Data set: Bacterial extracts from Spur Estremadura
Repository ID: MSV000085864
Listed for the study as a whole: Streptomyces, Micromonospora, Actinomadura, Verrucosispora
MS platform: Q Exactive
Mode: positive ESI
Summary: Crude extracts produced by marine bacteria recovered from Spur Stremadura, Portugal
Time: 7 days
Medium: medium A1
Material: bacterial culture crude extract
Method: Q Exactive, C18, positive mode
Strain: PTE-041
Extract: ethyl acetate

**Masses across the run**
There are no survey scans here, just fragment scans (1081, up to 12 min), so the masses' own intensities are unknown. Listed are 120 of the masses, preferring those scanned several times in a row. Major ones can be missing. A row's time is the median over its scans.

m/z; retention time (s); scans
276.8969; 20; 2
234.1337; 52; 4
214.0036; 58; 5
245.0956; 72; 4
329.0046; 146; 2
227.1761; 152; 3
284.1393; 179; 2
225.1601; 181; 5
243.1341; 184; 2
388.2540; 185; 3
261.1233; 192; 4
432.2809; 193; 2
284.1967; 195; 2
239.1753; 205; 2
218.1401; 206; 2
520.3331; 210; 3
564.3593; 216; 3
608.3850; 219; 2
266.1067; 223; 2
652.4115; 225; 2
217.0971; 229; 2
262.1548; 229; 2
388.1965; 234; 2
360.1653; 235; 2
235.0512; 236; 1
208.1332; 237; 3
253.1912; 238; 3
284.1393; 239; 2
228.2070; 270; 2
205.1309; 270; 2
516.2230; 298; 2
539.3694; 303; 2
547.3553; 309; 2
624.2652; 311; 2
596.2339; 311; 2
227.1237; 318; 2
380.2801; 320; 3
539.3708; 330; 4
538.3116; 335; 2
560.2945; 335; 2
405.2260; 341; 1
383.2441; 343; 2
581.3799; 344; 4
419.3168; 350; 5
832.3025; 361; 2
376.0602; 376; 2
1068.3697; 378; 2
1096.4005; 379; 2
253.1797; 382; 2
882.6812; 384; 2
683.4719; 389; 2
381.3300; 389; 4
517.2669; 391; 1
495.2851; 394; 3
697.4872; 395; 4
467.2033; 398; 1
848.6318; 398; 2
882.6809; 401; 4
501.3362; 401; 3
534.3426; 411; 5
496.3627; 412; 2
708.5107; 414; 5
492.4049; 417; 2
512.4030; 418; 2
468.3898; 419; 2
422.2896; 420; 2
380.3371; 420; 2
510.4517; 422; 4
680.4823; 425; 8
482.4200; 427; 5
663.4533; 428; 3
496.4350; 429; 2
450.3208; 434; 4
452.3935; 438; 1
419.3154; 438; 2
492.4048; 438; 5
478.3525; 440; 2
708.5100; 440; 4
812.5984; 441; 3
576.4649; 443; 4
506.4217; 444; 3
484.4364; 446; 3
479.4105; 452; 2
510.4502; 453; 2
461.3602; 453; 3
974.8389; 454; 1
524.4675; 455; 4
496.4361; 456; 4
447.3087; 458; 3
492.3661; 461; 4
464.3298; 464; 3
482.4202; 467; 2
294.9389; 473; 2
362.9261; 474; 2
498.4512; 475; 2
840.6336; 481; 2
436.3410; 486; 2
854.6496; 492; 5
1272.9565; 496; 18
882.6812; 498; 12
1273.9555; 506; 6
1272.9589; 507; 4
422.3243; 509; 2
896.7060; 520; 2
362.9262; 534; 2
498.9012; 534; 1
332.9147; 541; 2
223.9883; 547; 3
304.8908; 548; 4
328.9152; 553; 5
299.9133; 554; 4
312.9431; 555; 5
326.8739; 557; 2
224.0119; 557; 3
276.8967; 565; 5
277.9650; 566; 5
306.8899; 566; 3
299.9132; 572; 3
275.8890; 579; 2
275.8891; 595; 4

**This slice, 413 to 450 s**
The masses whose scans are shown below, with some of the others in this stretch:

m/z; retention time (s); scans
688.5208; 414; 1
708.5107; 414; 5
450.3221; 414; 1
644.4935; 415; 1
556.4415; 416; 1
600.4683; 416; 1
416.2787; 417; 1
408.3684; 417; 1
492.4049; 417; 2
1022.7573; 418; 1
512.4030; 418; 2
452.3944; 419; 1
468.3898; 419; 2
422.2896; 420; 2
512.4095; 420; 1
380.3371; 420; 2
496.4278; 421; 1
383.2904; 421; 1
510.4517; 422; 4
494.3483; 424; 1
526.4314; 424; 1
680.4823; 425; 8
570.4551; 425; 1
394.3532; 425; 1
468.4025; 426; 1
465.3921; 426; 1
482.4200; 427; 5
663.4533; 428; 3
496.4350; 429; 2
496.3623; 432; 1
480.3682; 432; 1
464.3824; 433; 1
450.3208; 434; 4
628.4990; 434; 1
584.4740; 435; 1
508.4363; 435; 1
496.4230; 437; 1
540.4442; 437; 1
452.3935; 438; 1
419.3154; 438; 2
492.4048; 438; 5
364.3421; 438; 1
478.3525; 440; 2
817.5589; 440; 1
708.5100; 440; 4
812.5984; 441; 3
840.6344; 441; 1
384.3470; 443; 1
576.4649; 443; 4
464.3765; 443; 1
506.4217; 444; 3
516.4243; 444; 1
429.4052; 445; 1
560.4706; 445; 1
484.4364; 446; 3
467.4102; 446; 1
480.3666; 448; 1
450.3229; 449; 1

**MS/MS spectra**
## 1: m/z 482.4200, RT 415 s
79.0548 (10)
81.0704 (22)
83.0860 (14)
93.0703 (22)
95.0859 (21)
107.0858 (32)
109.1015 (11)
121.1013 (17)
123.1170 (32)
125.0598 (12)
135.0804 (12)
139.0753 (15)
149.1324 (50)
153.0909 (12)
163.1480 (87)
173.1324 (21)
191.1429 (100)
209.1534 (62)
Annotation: The ion is C29H56NO4+. Class: Fatty Acyls.
Peak formulas, by exact mass: m/z 209.1534 C13H21O2+; m/z 191.1429 C13H19O+; m/z 173.1324 C13H17+; m/z 163.1480 C12H19+; m/z 153.0909 C9H13O2+; m/z 149.1324 C11H17+; m/z 139.0753 C8H11O2+; m/z 135.0804 C9H11O+; m/z 125.0598 C7H9O2+; m/z 123.1170 C9H15+; m/z 121.1013 C9H13+; m/z 109.1015 C8H13+; m/z 107.0858 C8H11+; m/z 95.0859 C7H11+; m/z 93.0703 C7H9+; m/z 83.0860 C6H11+; m/z 81.0704 C6H9+; m/z 79.0548 C6H7+

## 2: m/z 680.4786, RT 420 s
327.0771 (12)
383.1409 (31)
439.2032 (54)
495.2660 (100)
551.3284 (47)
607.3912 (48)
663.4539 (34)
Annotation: Likely Tris(2,4-di-tert-butylphenyl)phosphate, CC(C)(C)c1ccc(OP(=O)(Oc2ccc(C(C)(C)C)cc2C(C)(C)C)Oc2ccc(C(C)(C)C)cc2C(C)(C)C)c(C(C)(C)C)c1 (C42H63O4P, [M+NH4]+). Class: Organic phosphoric acids and derivatives.
Peak formulas, by exact mass: m/z 663.4539 C42H64O4P+ (NH3 lost); m/z 607.3912 C38H56O4P+ (C4H11N lost); m/z 551.3284 C34H48O4P+; m/z 495.2660 C30H40O4P+; m/z 439.2032 C26H32O4P+; m/z 383.1409 C22H24O4P+
Possible structures for C42H63O4P [M+NH4]+ (probability): Tris(2,4-di-tert-butylphenyl)phosphate, CC(C)(C)c1ccc(OP(=O)(Oc2ccc(C(C)(C)C)cc2C(C)(C)C)Oc2ccc(C(C)(C)C)cc2C(C)(C)C)c(C(C)(C)C)c1 0.75; none of these 0.25

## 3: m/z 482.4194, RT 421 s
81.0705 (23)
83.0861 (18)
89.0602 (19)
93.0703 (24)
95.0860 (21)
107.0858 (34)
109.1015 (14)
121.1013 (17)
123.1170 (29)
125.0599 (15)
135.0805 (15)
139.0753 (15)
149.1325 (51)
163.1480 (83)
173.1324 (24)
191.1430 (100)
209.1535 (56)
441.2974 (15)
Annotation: Ion C29H56NO4+, likely [M+NH4]+ of C29H52O4; structure open. Class: Fatty Acyls.
Peak formulas, by exact mass: m/z 209.1535 C13H21O2+; m/z 191.1430 C13H19O+; m/z 173.1324 C13H17+; m/z 163.1480 C12H19+; m/z 149.1325 C11H17+; m/z 139.0753 C8H11O2+; m/z 135.0805 C9H11O+; m/z 125.0599 C7H9O2+; m/z 123.1170 C9H15+; m/z 121.1013 C9H13+; m/z 109.1015 C8H13+; m/z 107.0858 C8H11+; m/z 95.0860 C7H11+; m/z 93.0703 C7H9+; m/z 83.0861 C6H11+; m/z 81.0705 C6H9+

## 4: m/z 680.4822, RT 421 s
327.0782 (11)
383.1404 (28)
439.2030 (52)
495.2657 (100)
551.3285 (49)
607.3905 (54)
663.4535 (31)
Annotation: Likely Tris(2,4-di-tert-butylphenyl)phosphate, CC(C)(C)c1ccc(OP(=O)(Oc2ccc(C(C)(C)C)cc2C(C)(C)C)Oc2ccc(C(C)(C)C)cc2C(C)(C)C)c(C(C)(C)C)c1 (C42H63O4P, [M+NH4]+). Class: Organic phosphoric acids and derivatives.
Peak formulas, by exact mass: m/z 663.4535 C42H64O4P+ (NH3 lost); m/z 607.3905 C38H56O4P+ (C4H11N lost); m/z 551.3285 C34H48O4P+; m/z 495.2657 C30H40O4P+; m/z 439.2030 C26H32O4P+; m/z 383.1404 C22H24O4P+; m/z 327.0782 C18H16O4P+
Possible structures for C42H63O4P [M+NH4]+ (probability): Tris(2,4-di-tert-butylphenyl)phosphate, CC(C)(C)c1ccc(OP(=O)(Oc2ccc(C(C)(C)C)cc2C(C)(C)C)Oc2ccc(C(C)(C)C)cc2C(C)(C)C)c(C(C)(C)C)c1 0.76; none of these 0.24

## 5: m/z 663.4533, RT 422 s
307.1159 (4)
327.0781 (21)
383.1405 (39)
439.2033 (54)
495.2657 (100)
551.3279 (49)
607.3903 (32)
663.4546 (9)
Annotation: Comes out with scan 2, and the two masses fit one molecule, C42H63O4P, as [M+NH4]+ there and [M+H]+ here. Neutral formula C42H63O4P ([M+H]+); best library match Tris(2,4-di-tert-butylphenyl)phosphate, SMILES CC(C)(C)c1ccc(OP(=O)(Oc2ccc(C(C)(C)C)cc2C(C)(C)C)Oc2ccc(C(C)(C)C)cc2C(C)(C)C)c(C(C)(C)C)c1. Compound class: Organic acids and derivatives / Organic phosphoric acids and derivatives.
Peak formulas, by exact mass: m/z 663.4546 C42H64O4P+ precursor; m/z 607.3903 C38H56O4P+ (C4H8 lost); m/z 551.3279 C34H48O4P+; m/z 495.2657 C30H40O4P+; m/z 439.2033 C26H32O4P+; m/z 383.1405 C22H24O4P+

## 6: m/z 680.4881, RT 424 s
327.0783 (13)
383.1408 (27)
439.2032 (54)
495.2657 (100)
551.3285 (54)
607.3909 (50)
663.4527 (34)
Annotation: Tentative composition C33H71NNaO11+. This ion alone may not settle the call.

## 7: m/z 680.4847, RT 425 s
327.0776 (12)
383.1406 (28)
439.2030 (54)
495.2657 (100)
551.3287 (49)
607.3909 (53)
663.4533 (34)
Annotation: Likely Tris(2,4-di-tert-butylphenyl)phosphate, CC(C)(C)c1ccc(OP(=O)(Oc2ccc(C(C)(C)C)cc2C(C)(C)C)Oc2ccc(C(C)(C)C)cc2C(C)(C)C)c(C(C)(C)C)c1 (C42H63O4P, [M+NH4]+). Class: Organic phosphoric acids and derivatives.
Peak formulas, by exact mass: m/z 663.4533 C42H64O4P+ (NH3 lost); m/z 607.3909 C38H56O4P+ (C4H11N lost); m/z 551.3287 C34H48O4P+; m/z 495.2657 C30H40O4P+; m/z 439.2030 C26H32O4P+; m/z 383.1406 C22H24O4P+; m/z 327.0776 C18H16O4P+
Possible structures for C42H63O4P [M+NH4]+ (probability): Tris(2,4-di-tert-butylphenyl)phosphate, CC(C)(C)c1ccc(OP(=O)(Oc2ccc(C(C)(C)C)cc2C(C)(C)C)Oc2ccc(C(C)(C)C)cc2C(C)(C)C)c(C(C)(C)C)c1 0.76; none of these 0.24

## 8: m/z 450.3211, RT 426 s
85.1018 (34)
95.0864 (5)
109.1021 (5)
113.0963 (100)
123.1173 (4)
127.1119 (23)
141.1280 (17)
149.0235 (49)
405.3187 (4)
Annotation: The ion is C26H44NO5+. Class: Benzene and substituted derivatives.
Peak formulas, by exact mass: m/z 149.0235 C8H5O3+; m/z 141.1280 C9H17O+; m/z 127.1119 C8H15O+; m/z 123.1173 C9H15+; m/z 113.0963 C7H13O+; m/z 109.1021 C8H13+; m/z 95.0864 C7H11+; m/z 85.1018 C6H13+

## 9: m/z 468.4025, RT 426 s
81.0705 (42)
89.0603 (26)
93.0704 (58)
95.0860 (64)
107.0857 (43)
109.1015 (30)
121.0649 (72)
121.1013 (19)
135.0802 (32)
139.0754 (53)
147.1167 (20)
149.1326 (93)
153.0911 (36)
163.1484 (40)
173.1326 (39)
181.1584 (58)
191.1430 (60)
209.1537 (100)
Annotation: Ion C28H54NO4+, likely [M+NH4]+ of C28H50O4; structure open.
Peak formulas, by exact mass: m/z 209.1537 C13H21O2+; m/z 191.1430 C13H19O+; m/z 181.1584 C12H21O+; m/z 173.1326 C13H17+; m/z 163.1484 C12H19+; m/z 153.0911 C9H13O2+; m/z 149.1326 C11H17+; m/z 147.1167 C11H15+; m/z 139.0754 C8H11O2+; m/z 135.0802 C9H11O+; m/z 121.1013 C9H13+; m/z 121.0649 C8H9O+; m/z 109.1015 C8H13+; m/z 107.0857 C8H11+; m/z 95.0860 C7H11+; m/z 93.0704 C7H9+; m/z 81.0705 C6H9+

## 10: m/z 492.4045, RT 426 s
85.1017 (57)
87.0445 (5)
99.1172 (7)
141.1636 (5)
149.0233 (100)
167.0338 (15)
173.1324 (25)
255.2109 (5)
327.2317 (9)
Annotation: Ion C30H54NO4+, likely [M+NH4]+ of C30H50O4; structure open. Class: Benzene and substituted derivatives.
Peak formulas, by exact mass: m/z 255.2109 C19H27+; m/z 173.1324 C13H17+; m/z 167.0338 C8H7O4+; m/z 149.0233 C8H5O3+; m/z 141.1636 C10H21+; m/z 99.1172 C7H15+; m/z 87.0445 C4H7O2+; m/z 85.1017 C6H13+
Possible structures for C30H50O4 [M+NH4]+ (probability): Diundecyl phthalate, CCCCCCCCCCCOC(=O)c1ccccc1C(=O)OCCCCCCCCCCC 0.04; bis(9-methyldecyl) benzene-1,4-dicarboxylate, CC(C)CCCCCCCCOC(=O)c1ccc(C(=O)OCCCCCCCCC(C)C)cc1 0.03; CCCCCCCCCCCCOC(=O)c1ccc(C(=O)OCCCCCCCCCC)cc1 (in silico) 0.03; none of these 0.90

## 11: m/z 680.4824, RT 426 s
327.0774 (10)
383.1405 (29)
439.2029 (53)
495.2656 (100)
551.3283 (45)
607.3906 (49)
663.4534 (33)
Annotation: Likely Tris(2,4-di-tert-butylphenyl)phosphate, CC(C)(C)c1ccc(OP(=O)(Oc2ccc(C(C)(C)C)cc2C(C)(C)C)Oc2ccc(C(C)(C)C)cc2C(C)(C)C)c(C(C)(C)C)c1 (C42H63O4P, [M+NH4]+). Class: Organic phosphoric acids and derivatives.
Peak formulas, by exact mass: m/z 663.4534 C42H64O4P+ (NH3 lost); m/z 607.3906 C38H56O4P+ (C4H11N lost); m/z 551.3283 C34H48O4P+; m/z 495.2656 C30H40O4P+; m/z 439.2029 C26H32O4P+; m/z 383.1405 C22H24O4P+; m/z 327.0774 C18H16O4P+
Possible structures for C42H63O4P [M+NH4]+ (probability): Tris(2,4-di-tert-butylphenyl)phosphate, CC(C)(C)c1ccc(OP(=O)(Oc2ccc(C(C)(C)C)cc2C(C)(C)C)Oc2ccc(C(C)(C)C)cc2C(C)(C)C)c(C(C)(C)C)c1 0.76; none of these 0.24

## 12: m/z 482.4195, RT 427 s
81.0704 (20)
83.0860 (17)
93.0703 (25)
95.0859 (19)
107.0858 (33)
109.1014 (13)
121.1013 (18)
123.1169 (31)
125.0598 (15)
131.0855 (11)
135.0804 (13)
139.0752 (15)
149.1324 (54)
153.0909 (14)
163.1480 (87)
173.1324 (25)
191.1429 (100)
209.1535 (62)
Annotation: The ion is C29H56NO4+. Class: Fatty Acyls.
Peak formulas, by exact mass: m/z 209.1535 C13H21O2+; m/z 191.1429 C13H19O+; m/z 173.1324 C13H17+; m/z 163.1480 C12H19+; m/z 153.0909 C9H13O2+; m/z 149.1324 C11H17+; m/z 139.0752 C8H11O2+; m/z 135.0804 C9H11O+; m/z 131.0855 C10H11+; m/z 125.0598 C7H9O2+; m/z 123.1169 C9H15+; m/z 121.1013 C9H13+; m/z 109.1014 C8H13+; m/z 107.0858 C8H11+; m/z 95.0859 C7H11+; m/z 93.0703 C7H9+; m/z 83.0860 C6H11+; m/z 81.0704 C6H9+

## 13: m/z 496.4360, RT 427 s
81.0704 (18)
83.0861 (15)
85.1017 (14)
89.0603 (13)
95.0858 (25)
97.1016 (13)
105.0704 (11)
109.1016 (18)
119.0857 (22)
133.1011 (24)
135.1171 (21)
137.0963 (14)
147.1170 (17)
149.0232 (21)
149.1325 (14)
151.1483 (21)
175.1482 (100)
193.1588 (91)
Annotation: Tentative composition C30H58NO4+.
Peak formulas, by exact mass: m/z 193.1588 C13H21O+; m/z 175.1482 C13H19+; m/z 151.1483 C11H19+; m/z 149.1325 C11H17+; m/z 147.1170 C11H15+; m/z 137.0963 C9H13O+; m/z 135.1171 C10H15+; m/z 133.1011 C10H13+; m/z 119.0857 C9H11+; m/z 109.1016 C8H13+; m/z 105.0704 C8H9+; m/z 97.1016 C7H13+; m/z 95.0858 C7H11+; m/z 85.1017 C6H13+; m/z 83.0861 C6H11+; m/z 81.0704 C6H9+

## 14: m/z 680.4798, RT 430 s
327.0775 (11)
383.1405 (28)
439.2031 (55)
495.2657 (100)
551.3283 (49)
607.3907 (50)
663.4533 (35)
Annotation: Likely Tris(2,4-di-tert-butylphenyl)phosphate, CC(C)(C)c1ccc(OP(=O)(Oc2ccc(C(C)(C)C)cc2C(C)(C)C)Oc2ccc(C(C)(C)C)cc2C(C)(C)C)c(C(C)(C)C)c1 (C42H63O4P, [M+NH4]+). Class: Organic phosphoric acids and derivatives.
Peak formulas, by exact mass: m/z 663.4533 C42H64O4P+ (NH3 lost); m/z 607.3907 C38H56O4P+ (C4H11N lost); m/z 551.3283 C34H48O4P+; m/z 495.2657 C30H40O4P+; m/z 439.2031 C26H32O4P+; m/z 383.1405 C22H24O4P+; m/z 327.0775 C18H16O4P+
Possible structures for C42H63O4P [M+NH4]+ (probability): Tris(2,4-di-tert-butylphenyl)phosphate, CC(C)(C)c1ccc(OP(=O)(Oc2ccc(C(C)(C)C)cc2C(C)(C)C)Oc2ccc(C(C)(C)C)cc2C(C)(C)C)c(C(C)(C)C)c1 0.76; none of these 0.24

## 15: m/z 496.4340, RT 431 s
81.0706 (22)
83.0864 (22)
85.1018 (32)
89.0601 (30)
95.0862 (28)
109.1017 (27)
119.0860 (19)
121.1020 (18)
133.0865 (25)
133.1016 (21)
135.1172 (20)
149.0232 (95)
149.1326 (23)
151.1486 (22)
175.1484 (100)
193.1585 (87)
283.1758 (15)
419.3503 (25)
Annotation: Tentative composition C30H58NO4+.
Peak formulas, by exact mass: m/z 193.1585 C13H21O+; m/z 175.1484 C13H19+; m/z 151.1486 C11H19+; m/z 149.1326 C11H17+; m/z 135.1172 C10H15+; m/z 133.1016 C10H13+; m/z 121.1020 C9H13+; m/z 119.0860 C9H11+; m/z 109.1017 C8H13+; m/z 95.0862 C7H11+; m/z 85.1018 C6H13+; m/z 83.0864 C6H11+; m/z 81.0706 C6H9+

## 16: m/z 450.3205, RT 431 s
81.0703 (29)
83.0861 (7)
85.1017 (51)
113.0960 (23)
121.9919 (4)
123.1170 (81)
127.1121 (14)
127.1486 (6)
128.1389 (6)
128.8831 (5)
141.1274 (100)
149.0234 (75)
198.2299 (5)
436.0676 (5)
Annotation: Ion C26H44NO5+, likely [M+NH4]+ of C26H40O5; structure open. Class: Benzene and substituted derivatives.
Peak formulas, by exact mass: m/z 149.0234 C8H5O3+; m/z 141.1274 C9H17O+; m/z 127.1486 C9H19+; m/z 127.1121 C8H15O+; m/z 123.1170 C9H15+; m/z 113.0960 C7H13O+; m/z 85.1017 C6H13+; m/z 83.0861 C6H11+; m/z 81.0703 C6H9+

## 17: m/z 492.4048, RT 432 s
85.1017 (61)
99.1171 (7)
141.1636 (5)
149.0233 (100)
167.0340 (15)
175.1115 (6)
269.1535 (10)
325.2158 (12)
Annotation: Ion C30H54NO4+, likely [M+NH4]+ of C30H50O4; structure open. Class: Benzene and substituted derivatives.
Peak formulas, by exact mass: m/z 269.1535 C18H21O2+; m/z 175.1115 C12H15O+; m/z 167.0340 C8H7O4+; m/z 149.0233 C8H5O3+; m/z 141.1636 C10H21+; m/z 99.1171 C7H15+; m/z 85.1017 C6H13+
Possible structures for C30H50O4 [M+NH4]+ (probability): Diundecyl phthalate, CCCCCCCCCCCOC(=O)c1ccccc1C(=O)OCCCCCCCCCCC 0.04; bis(9-methyldecyl) benzene-1,4-dicarboxylate, CC(C)CCCCCCCCOC(=O)c1ccc(C(=O)OCCCCCCCCC(C)C)cc1 0.03; CCCCCCCCCCCCOC(=O)c1ccc(C(=O)OCCCCCCCCCC)cc1 (in silico) 0.03; none of these 0.90

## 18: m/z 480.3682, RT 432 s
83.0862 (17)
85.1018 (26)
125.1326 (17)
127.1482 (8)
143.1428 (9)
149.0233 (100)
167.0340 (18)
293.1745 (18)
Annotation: Ion C28H50NO5+, likely [M+NH4]+ of C28H46O5; structure open. Class: Benzene and substituted derivatives.
Peak formulas, by exact mass: m/z 293.1745 C17H25O4+; m/z 167.0340 C8H7O4+; m/z 149.0233 C8H5O3+; m/z 143.1428 C9H19O+; m/z 127.1482 C9H19+; m/z 125.1326 C9H17+; m/z 85.1018 C6H13+; m/z 83.0862 C6H11+

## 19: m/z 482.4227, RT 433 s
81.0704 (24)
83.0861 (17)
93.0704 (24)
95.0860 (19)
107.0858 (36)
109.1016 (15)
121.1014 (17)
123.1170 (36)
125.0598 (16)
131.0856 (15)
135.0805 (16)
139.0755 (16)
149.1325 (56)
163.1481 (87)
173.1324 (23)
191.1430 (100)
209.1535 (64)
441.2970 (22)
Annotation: Ion C29H56NO4+, likely [M+NH4]+ of C29H52O4; structure open. Class: Fatty Acyls.
Peak formulas, by exact mass: m/z 209.1535 C13H21O2+; m/z 191.1430 C13H19O+; m/z 173.1324 C13H17+; m/z 163.1481 C12H19+; m/z 149.1325 C11H17+; m/z 139.0755 C8H11O2+; m/z 135.0805 C9H11O+; m/z 131.0856 C10H11+; m/z 125.0598 C7H9O2+; m/z 123.1170 C9H15+; m/z 121.1014 C9H13+; m/z 109.1016 C8H13+; m/z 107.0858 C8H11+; m/z 95.0860 C7H11+; m/z 93.0704 C7H9+; m/z 83.0861 C6H11+; m/z 81.0704 C6H9+

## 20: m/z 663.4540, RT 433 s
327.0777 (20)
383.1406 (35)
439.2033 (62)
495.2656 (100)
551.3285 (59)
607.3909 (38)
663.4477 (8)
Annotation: This mass peaks at the same time as that of scan 2, and the two masses fit one molecule, C42H63O4P, as [M+NH4]+ there and [M+H]+ here. Tris(2,4-di-tert-butylphenyl)phosphate, C42H63O4P, [M+H]+, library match (level 2). SMILES CC(C)(C)c1ccc(OP(=O)(Oc2ccc(C(C)(C)C)cc2C(C)(C)C)Oc2ccc(C(C)(C)C)cc2C(C)(C)C)c(C(C)(C)C)c1 Stereochemistry is not determined. Belongs to Organic phosphoric acids and derivatives.
Peak formulas, by exact mass: m/z 663.4477 C42H64O4P+ precursor; m/z 607.3909 C38H56O4P+ (C4H8 lost); m/z 551.3285 C34H48O4P+; m/z 495.2656 C30H40O4P+; m/z 439.2033 C26H32O4P+; m/z 383.1406 C22H24O4P+

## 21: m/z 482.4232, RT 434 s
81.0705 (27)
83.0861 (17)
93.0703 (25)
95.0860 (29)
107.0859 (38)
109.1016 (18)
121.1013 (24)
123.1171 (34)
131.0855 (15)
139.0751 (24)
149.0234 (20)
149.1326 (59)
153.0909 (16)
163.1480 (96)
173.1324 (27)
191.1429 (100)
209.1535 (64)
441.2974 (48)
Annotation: Ion C29H56NO4+, likely [M+NH4]+ of C29H52O4; structure open. Class: Fatty Acyls.
Peak formulas, by exact mass: m/z 209.1535 C13H21O2+; m/z 191.1429 C13H19O+; m/z 173.1324 C13H17+; m/z 163.1480 C12H19+; m/z 153.0909 C9H13O2+; m/z 149.1326 C11H17+; m/z 139.0751 C8H11O2+; m/z 131.0855 C10H11+; m/z 123.1171 C9H15+; m/z 121.1013 C9H13+; m/z 109.1016 C8H13+; m/z 107.0859 C8H11+; m/z 95.0860 C7H11+; m/z 93.0703 C7H9+; m/z 83.0861 C6H11+; m/z 81.0705 C6H9+

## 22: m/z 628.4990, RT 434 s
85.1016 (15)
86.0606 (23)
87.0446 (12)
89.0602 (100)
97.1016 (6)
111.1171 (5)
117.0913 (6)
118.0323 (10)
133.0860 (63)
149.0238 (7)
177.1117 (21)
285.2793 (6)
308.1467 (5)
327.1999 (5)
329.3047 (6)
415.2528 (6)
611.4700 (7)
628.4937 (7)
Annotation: The ion is C32H70NO10+. Class: Organooxygen compounds.
Peak formulas, by exact mass: m/z 628.4937 C32H70NO10+ precursor; m/z 415.2528 C18H39O10+; m/z 329.3047 C20H41O3+; m/z 285.2793 C18H37O2+; m/z 177.1117 C8H17O4+; m/z 149.0238 C8H5O3+; m/z 133.0860 C6H13O3+; m/z 117.0913 C6H13O2+; m/z 111.1171 C8H15+; m/z 97.1016 C7H13+; m/z 89.0602 C4H9O2+; m/z 87.0446 C4H7O2+; m/z 85.1016 C6H13+

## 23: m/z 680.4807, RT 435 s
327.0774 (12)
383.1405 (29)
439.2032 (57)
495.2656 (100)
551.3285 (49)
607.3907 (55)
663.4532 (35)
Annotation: Likely Tris(2,4-di-tert-butylphenyl)phosphate, CC(C)(C)c1ccc(OP(=O)(Oc2ccc(C(C)(C)C)cc2C(C)(C)C)Oc2ccc(C(C)(C)C)cc2C(C)(C)C)c(C(C)(C)C)c1 (C42H63O4P, [M+NH4]+). Class: Organic phosphoric acids and derivatives.
Peak formulas, by exact mass: m/z 663.4532 C42H64O4P+ (NH3 lost); m/z 607.3907 C38H56O4P+ (C4H11N lost); m/z 551.3285 C34H48O4P+; m/z 495.2656 C30H40O4P+; m/z 439.2032 C26H32O4P+; m/z 383.1405 C22H24O4P+; m/z 327.0774 C18H16O4P+
Possible structures for C42H63O4P [M+NH4]+ (probability): Tris(2,4-di-tert-butylphenyl)phosphate, CC(C)(C)c1ccc(OP(=O)(Oc2ccc(C(C)(C)C)cc2C(C)(C)C)Oc2ccc(C(C)(C)C)cc2C(C)(C)C)c(C(C)(C)C)c1 0.75; none of these 0.25

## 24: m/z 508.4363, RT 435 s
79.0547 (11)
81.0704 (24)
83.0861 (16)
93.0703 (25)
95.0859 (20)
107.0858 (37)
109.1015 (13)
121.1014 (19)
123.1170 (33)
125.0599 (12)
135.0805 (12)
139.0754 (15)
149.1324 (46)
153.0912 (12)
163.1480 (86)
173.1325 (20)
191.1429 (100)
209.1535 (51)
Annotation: The ion is C31H58NO4+.
Peak formulas, by exact mass: m/z 209.1535 C13H21O2+; m/z 191.1429 C13H19O+; m/z 173.1325 C13H17+; m/z 163.1480 C12H19+; m/z 153.0912 C9H13O2+; m/z 149.1324 C11H17+; m/z 139.0754 C8H11O2+; m/z 135.0805 C9H11O+; m/z 125.0599 C7H9O2+; m/z 123.1170 C9H15+; m/z 121.1014 C9H13+; m/z 109.1015 C8H13+; m/z 107.0858 C8H11+; m/z 95.0859 C7H11+; m/z 93.0703 C7H9+; m/z 83.0861 C6H11+; m/z 81.0704 C6H9+; m/z 79.0547 C6H7+

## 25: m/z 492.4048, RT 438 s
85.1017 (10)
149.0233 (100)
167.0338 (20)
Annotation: Ion C30H54NO4+, likely [M+NH4]+ of C30H50O4; structure open. Class: Benzene and substituted derivatives.
Peak formulas, by exact mass: m/z 167.0338 C8H7O4+; m/z 149.0233 C8H5O3+; m/z 85.1017 C6H13+
Possible structures for C30H50O4 [M+NH4]+ (probability): Diundecyl phthalate, CCCCCCCCCCCOC(=O)c1ccccc1C(=O)OCCCCCCCCCCC 0.04; bis(9-methyldecyl) benzene-1,4-dicarboxylate, CC(C)CCCCCCCCOC(=O)c1ccc(C(=O)OCCCCCCCCC(C)C)cc1 0.03; CCCCCCCCCCCCOC(=O)c1ccc(C(=O)OCCCCCCCCCC)cc1 (in silico) 0.03; none of these 0.90

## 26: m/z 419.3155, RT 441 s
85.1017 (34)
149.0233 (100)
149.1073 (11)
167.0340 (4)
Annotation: The ion is C26H43O4+. Class: Benzene and substituted derivatives.
Peak formulas, by exact mass: m/z 167.0340 C8H7O4+; m/z 149.0233 C8H5O3+; m/z 85.1017 C6H13+

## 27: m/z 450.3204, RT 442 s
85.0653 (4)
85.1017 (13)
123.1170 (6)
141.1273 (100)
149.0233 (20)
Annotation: Ion C26H44NO5+, likely [M+NH4]+ of C26H40O5; structure open. Class: Benzene and substituted derivatives.
Peak formulas, by exact mass: m/z 149.0233 C8H5O3+; m/z 141.1273 C9H17O+; m/z 123.1170 C9H15+; m/z 85.1017 C6H13+; m/z 85.0653 C5H9O+

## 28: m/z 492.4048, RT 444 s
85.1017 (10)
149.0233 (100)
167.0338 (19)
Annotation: Ion C30H54NO4+, likely [M+NH4]+ of C30H50O4; structure open. Class: Benzene and substituted derivatives.
Peak formulas, by exact mass: m/z 167.0338 C8H7O4+; m/z 149.0233 C8H5O3+; m/z 85.1017 C6H13+
Possible structures for C30H50O4 [M+NH4]+ (probability): Diundecyl phthalate, CCCCCCCCCCCOC(=O)c1ccccc1C(=O)OCCCCCCCCCCC 0.04; bis(9-methyldecyl) benzene-1,4-dicarboxylate, CC(C)CCCCCCCCOC(=O)c1ccc(C(=O)OCCCCCCCCC(C)C)cc1 0.03; CCCCCCCCCCCCOC(=O)c1ccc(C(=O)OCCCCCCCCCC)cc1 (in silico) 0.03; none of these 0.90

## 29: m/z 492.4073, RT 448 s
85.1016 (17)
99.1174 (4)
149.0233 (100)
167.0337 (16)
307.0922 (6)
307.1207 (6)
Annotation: Ion C30H54NO4+, likely [M+NH4]+ of C30H50O4; structure open. Class: Benzene and substituted derivatives.
Peak formulas, by exact mass: m/z 167.0337 C8H7O4+; m/z 149.0233 C8H5O3+; m/z 99.1174 C7H15+; m/z 85.1016 C6H13+
Possible structures for C30H50O4 [M+NH4]+ (probability): Diundecyl phthalate, CCCCCCCCCCCOC(=O)c1ccccc1C(=O)OCCCCCCCCCCC 0.04; bis(9-methyldecyl) benzene-1,4-dicarboxylate, CC(C)CCCCCCCCOC(=O)c1ccc(C(=O)OCCCCCCCCC(C)C)cc1 0.03; CCCCCCCCCCCCOC(=O)c1ccc(C(=O)OCCCCCCCCCC)cc1 (in silico) 0.03; none of these 0.90

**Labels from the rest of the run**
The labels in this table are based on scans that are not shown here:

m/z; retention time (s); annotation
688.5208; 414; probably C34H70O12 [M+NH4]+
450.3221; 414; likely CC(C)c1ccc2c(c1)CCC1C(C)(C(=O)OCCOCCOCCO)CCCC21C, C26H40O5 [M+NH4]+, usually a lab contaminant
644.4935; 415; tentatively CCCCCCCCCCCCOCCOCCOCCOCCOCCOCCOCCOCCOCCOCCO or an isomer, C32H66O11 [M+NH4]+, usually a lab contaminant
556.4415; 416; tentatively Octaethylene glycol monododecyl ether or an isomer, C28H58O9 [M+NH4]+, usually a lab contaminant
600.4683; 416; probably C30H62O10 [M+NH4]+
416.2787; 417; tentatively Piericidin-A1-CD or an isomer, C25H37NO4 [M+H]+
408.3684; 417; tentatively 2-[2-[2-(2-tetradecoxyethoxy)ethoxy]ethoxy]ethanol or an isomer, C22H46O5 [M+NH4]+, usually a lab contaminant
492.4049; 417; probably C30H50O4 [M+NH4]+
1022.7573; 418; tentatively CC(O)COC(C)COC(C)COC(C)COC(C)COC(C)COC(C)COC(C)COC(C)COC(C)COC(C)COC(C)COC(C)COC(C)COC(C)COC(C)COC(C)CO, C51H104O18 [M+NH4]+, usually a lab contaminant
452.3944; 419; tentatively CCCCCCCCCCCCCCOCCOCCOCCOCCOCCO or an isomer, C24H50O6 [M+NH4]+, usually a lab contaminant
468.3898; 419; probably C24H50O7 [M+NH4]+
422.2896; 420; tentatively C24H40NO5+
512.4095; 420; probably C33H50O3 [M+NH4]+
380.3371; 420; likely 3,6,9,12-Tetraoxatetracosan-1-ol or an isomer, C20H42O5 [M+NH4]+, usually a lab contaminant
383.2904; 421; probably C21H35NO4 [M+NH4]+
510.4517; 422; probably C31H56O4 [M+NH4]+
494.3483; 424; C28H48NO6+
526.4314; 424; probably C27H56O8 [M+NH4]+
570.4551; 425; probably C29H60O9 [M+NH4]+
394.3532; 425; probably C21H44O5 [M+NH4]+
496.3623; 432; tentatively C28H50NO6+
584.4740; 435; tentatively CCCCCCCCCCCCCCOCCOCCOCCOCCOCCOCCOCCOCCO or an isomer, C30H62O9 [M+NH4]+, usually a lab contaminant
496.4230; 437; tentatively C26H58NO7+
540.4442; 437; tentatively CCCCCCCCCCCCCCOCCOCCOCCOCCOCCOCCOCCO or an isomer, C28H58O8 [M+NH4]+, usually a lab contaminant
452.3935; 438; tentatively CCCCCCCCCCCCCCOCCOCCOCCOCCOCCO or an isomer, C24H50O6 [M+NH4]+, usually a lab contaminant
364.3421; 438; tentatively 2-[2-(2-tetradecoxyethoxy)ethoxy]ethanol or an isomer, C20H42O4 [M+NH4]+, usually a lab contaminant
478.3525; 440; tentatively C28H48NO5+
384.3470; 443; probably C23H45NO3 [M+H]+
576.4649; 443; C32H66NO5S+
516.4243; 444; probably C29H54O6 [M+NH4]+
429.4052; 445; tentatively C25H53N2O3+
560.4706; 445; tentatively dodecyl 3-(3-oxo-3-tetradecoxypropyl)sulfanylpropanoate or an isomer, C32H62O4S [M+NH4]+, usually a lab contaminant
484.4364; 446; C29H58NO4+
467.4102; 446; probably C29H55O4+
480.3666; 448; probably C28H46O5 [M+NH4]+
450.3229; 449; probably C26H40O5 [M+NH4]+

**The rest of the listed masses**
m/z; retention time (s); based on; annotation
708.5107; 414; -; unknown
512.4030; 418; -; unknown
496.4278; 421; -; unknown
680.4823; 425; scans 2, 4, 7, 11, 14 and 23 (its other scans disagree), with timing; probably [M+NH4]+ of the molecule that gives 663.4533 (putatively Tris(2,4-di-tert-butylphenyl)phosphate), usually a lab contaminant
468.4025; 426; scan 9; probably C28H50O4 [M+NH4]+
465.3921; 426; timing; probably [M+H]+ of the molecule that gives 482.4200 (C29H52O4)
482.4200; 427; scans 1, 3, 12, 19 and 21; probably C29H52O4 [M+NH4]+
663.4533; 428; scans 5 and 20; putatively Tris(2,4-di-tert-butylphenyl)phosphate, C42H63O4P [M+H]+, usually a lab contaminant
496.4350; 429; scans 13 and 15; tentatively C30H58NO4+
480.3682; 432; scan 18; probably C28H46O5 [M+NH4]+
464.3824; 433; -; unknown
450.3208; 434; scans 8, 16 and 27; probably C26H40O5 [M+NH4]+
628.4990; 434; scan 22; C32H70NO10+
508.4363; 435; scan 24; C31H58NO4+
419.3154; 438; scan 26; C26H43O4+
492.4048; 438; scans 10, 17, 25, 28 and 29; probably C30H50O4 [M+NH4]+
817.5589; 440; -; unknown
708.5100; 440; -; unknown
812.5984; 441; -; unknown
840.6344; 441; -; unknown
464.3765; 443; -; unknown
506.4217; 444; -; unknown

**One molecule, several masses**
- At 427 s, 2 masses probably come from one molecule, C29H52O4: 482.4200 [M+NH4]+ and 465.3921 [M+H]+.
- At 428 s, 2 masses probably come from one molecule, putatively Tris(2,4-di-tert-butylphenyl)phosphate (C42H63O4P), usually a lab contaminant: 663.4533 [M+H]+ and 680.4823 [M+NH4]+.